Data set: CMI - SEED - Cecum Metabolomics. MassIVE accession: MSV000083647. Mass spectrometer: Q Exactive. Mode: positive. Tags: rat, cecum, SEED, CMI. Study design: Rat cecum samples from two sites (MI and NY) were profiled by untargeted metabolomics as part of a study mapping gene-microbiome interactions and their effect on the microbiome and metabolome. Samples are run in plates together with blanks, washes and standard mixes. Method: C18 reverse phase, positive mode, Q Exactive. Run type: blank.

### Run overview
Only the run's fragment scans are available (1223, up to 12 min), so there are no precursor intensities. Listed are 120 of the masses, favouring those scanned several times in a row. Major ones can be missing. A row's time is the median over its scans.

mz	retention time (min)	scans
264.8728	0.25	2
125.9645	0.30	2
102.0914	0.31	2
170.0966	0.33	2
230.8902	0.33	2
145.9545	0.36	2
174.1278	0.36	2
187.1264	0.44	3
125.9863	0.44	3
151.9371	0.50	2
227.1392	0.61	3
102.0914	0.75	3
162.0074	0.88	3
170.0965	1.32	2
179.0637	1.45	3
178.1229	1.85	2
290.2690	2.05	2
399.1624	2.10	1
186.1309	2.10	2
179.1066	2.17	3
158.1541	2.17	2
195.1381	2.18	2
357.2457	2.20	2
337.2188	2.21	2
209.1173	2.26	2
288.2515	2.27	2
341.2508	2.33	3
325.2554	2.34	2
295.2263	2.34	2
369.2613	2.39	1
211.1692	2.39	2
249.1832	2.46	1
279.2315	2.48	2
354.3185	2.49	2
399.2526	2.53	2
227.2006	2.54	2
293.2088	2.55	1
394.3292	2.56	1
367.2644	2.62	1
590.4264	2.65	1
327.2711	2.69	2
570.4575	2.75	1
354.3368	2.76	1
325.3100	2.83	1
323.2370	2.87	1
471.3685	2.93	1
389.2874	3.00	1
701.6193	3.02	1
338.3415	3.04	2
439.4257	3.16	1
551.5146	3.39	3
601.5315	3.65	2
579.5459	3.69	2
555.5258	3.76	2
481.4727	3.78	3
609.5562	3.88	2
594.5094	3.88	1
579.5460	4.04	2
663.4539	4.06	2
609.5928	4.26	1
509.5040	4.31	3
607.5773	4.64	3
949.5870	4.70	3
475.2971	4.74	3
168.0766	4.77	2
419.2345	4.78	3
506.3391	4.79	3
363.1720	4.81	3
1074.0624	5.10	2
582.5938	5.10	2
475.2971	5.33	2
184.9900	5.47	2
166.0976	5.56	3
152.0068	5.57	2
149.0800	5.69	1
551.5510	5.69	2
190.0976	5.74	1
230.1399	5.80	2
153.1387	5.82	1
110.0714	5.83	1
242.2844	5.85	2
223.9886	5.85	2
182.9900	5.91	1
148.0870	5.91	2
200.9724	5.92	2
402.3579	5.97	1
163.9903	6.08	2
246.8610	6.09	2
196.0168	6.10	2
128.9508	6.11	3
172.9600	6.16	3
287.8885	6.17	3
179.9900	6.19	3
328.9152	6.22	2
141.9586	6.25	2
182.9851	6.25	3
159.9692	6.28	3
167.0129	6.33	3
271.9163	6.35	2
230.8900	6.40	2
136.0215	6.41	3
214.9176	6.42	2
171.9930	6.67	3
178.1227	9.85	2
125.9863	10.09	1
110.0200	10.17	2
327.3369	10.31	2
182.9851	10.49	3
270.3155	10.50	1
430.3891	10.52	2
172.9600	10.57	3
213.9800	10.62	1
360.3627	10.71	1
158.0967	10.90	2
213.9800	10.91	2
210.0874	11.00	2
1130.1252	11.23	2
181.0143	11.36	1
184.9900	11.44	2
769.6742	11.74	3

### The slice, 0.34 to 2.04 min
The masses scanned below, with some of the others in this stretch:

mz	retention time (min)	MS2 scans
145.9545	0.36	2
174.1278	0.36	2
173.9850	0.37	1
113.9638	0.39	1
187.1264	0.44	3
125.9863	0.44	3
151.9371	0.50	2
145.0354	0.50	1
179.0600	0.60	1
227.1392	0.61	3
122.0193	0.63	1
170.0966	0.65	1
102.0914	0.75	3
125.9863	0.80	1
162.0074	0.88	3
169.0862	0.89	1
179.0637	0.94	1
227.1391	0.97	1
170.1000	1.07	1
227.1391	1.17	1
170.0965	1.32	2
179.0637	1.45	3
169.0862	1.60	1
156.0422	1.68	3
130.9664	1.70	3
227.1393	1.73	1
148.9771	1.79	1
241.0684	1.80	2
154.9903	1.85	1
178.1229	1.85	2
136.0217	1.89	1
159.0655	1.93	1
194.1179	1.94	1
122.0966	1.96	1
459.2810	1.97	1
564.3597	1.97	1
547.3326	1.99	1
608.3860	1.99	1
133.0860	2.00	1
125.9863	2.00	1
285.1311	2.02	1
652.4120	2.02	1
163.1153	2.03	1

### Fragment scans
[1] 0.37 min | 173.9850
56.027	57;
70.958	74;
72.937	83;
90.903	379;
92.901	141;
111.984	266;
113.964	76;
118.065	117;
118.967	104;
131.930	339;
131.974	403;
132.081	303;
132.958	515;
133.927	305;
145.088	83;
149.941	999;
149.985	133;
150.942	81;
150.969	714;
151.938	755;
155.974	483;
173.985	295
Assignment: Reads as inorganic or metal-containing ion.

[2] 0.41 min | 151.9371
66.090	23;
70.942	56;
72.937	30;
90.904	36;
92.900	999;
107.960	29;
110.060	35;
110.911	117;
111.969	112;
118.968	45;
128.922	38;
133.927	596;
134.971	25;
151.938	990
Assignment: Reads as inorganic or metal-containing ion.

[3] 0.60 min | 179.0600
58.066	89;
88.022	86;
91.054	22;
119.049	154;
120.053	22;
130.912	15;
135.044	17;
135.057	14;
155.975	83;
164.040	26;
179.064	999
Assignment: Low-mass fragments fit 58.066 C3H8N+. Formula: undetermined. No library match.

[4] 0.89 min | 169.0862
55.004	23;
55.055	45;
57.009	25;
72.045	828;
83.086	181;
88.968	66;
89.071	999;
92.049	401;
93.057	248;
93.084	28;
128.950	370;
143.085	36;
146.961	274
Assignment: Neutral losses: C3H2O3 to 83.086. Low-mass fragments fit 92.049 C6H6N+, 89.071 C3H9N2O+, 83.086 C6H11+. Formula: undetermined. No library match.

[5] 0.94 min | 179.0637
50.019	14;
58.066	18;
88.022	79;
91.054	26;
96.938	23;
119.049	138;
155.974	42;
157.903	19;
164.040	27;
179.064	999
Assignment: Low-mass fragments fit 91.054 C7H7+. Formula: undetermined. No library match.

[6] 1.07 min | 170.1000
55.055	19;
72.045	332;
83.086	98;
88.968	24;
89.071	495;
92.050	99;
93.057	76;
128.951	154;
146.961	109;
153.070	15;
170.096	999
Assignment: Low-mass fragments fit 89.071 C3H9N2O+, 83.086 C6H11+. Formula: undetermined. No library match.

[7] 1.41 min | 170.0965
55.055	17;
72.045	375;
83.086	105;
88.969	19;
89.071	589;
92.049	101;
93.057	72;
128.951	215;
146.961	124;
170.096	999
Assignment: Composition C12H12N+; not identified further. Much of the strong signal is not assigned to this ion.

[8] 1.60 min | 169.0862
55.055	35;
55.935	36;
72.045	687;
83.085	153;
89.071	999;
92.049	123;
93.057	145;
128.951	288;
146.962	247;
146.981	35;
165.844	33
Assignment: Tentative composition C9H13O3+. The call may need more than this one scan. Much of the strong signal is not assigned to this ion.

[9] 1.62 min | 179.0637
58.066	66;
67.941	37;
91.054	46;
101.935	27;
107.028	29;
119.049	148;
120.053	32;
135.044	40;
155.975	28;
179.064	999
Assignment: Low-mass fragments fit 91.054 C7H7+. Formula: undetermined. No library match.

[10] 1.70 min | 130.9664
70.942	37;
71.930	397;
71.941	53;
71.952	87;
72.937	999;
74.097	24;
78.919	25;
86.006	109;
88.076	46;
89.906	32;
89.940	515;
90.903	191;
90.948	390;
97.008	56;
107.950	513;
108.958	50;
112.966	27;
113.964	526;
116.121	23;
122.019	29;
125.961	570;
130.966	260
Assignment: Reads as inorganic or metal-containing ion.

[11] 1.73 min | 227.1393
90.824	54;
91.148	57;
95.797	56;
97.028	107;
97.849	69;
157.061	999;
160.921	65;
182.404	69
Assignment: Tentative composition C11H19N2O3+.
Possible structures for C11H18N2O3 [M+H]+ (probability):
Amobarbital, CCC1(CCC(C)C)C(=O)N=C(O)NC1=O 0.34
something else 0.66
Assigned peaks:
m/z 97.028 C5H5O2+
m/z 157.061 C6H9N2O3+ (C5H10 lost)

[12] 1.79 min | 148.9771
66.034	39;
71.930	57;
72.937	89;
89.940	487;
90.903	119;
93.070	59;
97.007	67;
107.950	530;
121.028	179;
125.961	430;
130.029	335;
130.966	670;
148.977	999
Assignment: Reads as inorganic or metal-containing ion.

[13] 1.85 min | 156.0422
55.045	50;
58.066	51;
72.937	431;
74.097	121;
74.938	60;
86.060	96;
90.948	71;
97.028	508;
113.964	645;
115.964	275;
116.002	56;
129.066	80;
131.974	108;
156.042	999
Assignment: Low-mass fragments fit 97.028 C5H5O2+, 58.066 C3H8N+. Formula: undetermined. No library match.

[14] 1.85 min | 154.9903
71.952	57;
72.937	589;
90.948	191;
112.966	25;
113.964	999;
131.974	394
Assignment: Reads as inorganic or metal-containing ion.

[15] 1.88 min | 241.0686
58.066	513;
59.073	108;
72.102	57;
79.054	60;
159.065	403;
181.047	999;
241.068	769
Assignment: [M+Na]+ of C9H14O6; best candidate, uncertain: triacetin, CC(=O)OCC(COC(C)=O)OC(C)=O.
Possible structures for C9H14O6 [M+Na]+ (probability):
triacetin, CC(=O)OCC(COC(C)=O)OC(C)=O 0.65
something else 0.35
Assigned peaks:
m/z 79.054 C6H7+
m/z 159.065 C7H11O4+ (C2H3NaO2 lost)
m/z 181.047 C7H10NaO4+ (C2H4O2 lost)
m/z 241.068 C9H14NaO6+ (precursor)

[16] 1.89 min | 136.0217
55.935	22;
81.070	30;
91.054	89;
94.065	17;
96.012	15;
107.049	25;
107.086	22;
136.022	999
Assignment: Formula: undetermined. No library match.

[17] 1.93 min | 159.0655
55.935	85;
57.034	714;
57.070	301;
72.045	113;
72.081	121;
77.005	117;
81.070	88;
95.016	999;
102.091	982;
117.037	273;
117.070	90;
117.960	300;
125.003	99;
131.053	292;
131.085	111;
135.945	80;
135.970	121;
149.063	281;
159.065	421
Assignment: Reads as inorganic or metal-containing ion. A better scan would help confirm this.

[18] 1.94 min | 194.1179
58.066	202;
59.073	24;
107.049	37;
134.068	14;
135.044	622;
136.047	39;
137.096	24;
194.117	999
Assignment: [M]+ of C11H16NO2; a weak lead is (4-carboxyphenyl)methyl-trimethylazanium, C[N+](C)(C)Cc1ccc(C(=O)O)cc1 or something close to it.
Possible structures for C11H16NO2 [M]+ (probability):
(4-carboxyphenyl)methyl-trimethylazanium, C[N+](C)(C)Cc1ccc(C(=O)O)cc1 0.35
(3-carboxyphenyl)methyl-trimethylazanium, C[N+](C)(C)Cc1cccc(C(=O)O)c1 0.06
something else 0.59
Assigned peaks:
m/z 58.066 C3H8N+
m/z 107.049 C7H7O+ (C4H9NO lost)
m/z 135.044 C8H7O2+ (C3H9N lost)
m/z 194.117 C11H16NO2+ (precursor)

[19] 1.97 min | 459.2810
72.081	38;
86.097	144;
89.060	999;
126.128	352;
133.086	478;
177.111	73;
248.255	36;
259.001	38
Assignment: Low-mass fragments fit 133.086 C6H13O3+, 126.128 C8H16N+, 89.060 C4H9O2+, 86.097 C5H12N+. Formula candidates: C21H39N4O7+ 0.22. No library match.

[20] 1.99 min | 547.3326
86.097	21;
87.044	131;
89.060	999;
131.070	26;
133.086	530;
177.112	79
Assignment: Likely dodecaethylene glycol, OCCOCCOCCOCCOCCOCCOCCOCCOCCOCCOCCOCCO (C24H50O13, [M+H]+). Class: Organooxygen compounds.
Possible structures for C24H50O13 [M+H]+ (probability):
dodecaethylene glycol, OCCOCCOCCOCCOCCOCCOCCOCCOCCOCCOCCOCCO 0.84
something else 0.16
Assigned peaks:
m/z 87.044 C4H7O2+
m/z 89.060 C4H9O2+ from *CCOCCO
m/z 133.086 C6H13O3+ from *CCOCCOCCO
m/z 177.112 C8H17O4+ from *CCOCCOCCOCCO

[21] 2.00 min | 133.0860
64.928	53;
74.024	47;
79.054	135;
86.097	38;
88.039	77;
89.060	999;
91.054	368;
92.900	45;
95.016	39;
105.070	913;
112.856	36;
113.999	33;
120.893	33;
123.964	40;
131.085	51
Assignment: Composition C6H13O3+; not identified further. Possibly formed in the source.

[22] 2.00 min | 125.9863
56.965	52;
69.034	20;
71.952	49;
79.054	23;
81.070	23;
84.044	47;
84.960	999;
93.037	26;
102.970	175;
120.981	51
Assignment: Reads as calcium adduct ion (CaC3H4NO2+).

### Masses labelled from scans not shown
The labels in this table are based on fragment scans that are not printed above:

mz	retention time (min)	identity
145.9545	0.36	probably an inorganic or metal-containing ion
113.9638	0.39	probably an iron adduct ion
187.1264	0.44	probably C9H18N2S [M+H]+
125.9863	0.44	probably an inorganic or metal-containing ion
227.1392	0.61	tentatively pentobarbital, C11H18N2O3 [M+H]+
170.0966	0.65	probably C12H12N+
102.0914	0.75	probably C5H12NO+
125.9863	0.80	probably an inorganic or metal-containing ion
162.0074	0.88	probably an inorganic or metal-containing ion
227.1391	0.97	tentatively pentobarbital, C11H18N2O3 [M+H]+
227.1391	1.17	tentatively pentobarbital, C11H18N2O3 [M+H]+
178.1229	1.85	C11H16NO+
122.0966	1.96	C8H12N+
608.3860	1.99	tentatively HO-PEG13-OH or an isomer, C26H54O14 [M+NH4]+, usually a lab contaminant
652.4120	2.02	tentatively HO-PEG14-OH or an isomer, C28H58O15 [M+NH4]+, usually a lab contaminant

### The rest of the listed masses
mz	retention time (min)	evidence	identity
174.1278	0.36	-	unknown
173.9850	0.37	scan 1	probably an inorganic or metal-containing ion
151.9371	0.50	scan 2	probably an inorganic or metal-containing ion
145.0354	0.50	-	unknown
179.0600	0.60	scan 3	unknown
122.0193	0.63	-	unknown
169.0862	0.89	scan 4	unknown
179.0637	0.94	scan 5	unknown
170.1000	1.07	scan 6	unknown
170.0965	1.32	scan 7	probably C12H12N+ (the spectrum may be mixed)
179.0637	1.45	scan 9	unknown
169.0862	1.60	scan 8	tentatively C9H13O3+ (the spectrum may be mixed)
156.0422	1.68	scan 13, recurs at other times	unknown (perhaps background, or a peak's tail)
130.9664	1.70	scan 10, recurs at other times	probably an inorganic or metal-containing ion (perhaps background, or a peak's tail)
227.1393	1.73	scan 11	tentatively C11H19N2O3+
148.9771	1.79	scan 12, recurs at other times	probably an inorganic or metal-containing ion (perhaps background, or a peak's tail)
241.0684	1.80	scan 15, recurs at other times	tentatively triacetin, C9H14O6 [M+Na]+ (perhaps background, or a peak's tail)
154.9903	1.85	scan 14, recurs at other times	probably an inorganic or metal-containing ion (perhaps background, or a peak's tail)
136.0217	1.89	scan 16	unknown
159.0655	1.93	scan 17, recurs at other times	probably an inorganic or metal-containing ion (perhaps background, or a peak's tail)
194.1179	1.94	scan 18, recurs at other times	tentatively (4-carboxyphenyl)methyl-trimethylazanium or an isomer, C11H16NO2 [M]+, usually a lab contaminant (perhaps background, or a peak's tail)
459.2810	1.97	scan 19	unknown
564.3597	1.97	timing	probably [M+NH4]+ of the molecule that gives 547.3326 (likely dodecaethylene glycol), usually a lab contaminant
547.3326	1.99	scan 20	likely dodecaethylene glycol, C24H50O13 [M+H]+, usually a lab contaminant
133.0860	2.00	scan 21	probably C6H13O3+
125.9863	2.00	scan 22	probably a calcium adduct ion
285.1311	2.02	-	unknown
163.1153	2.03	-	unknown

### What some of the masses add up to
- At 1.99 min, 2 masses probably come from one molecule, likely dodecaethylene glycol (C24H50O13), usually a lab contaminant: 547.3326 [M+H]+ and 564.3597 [M+NH4]+.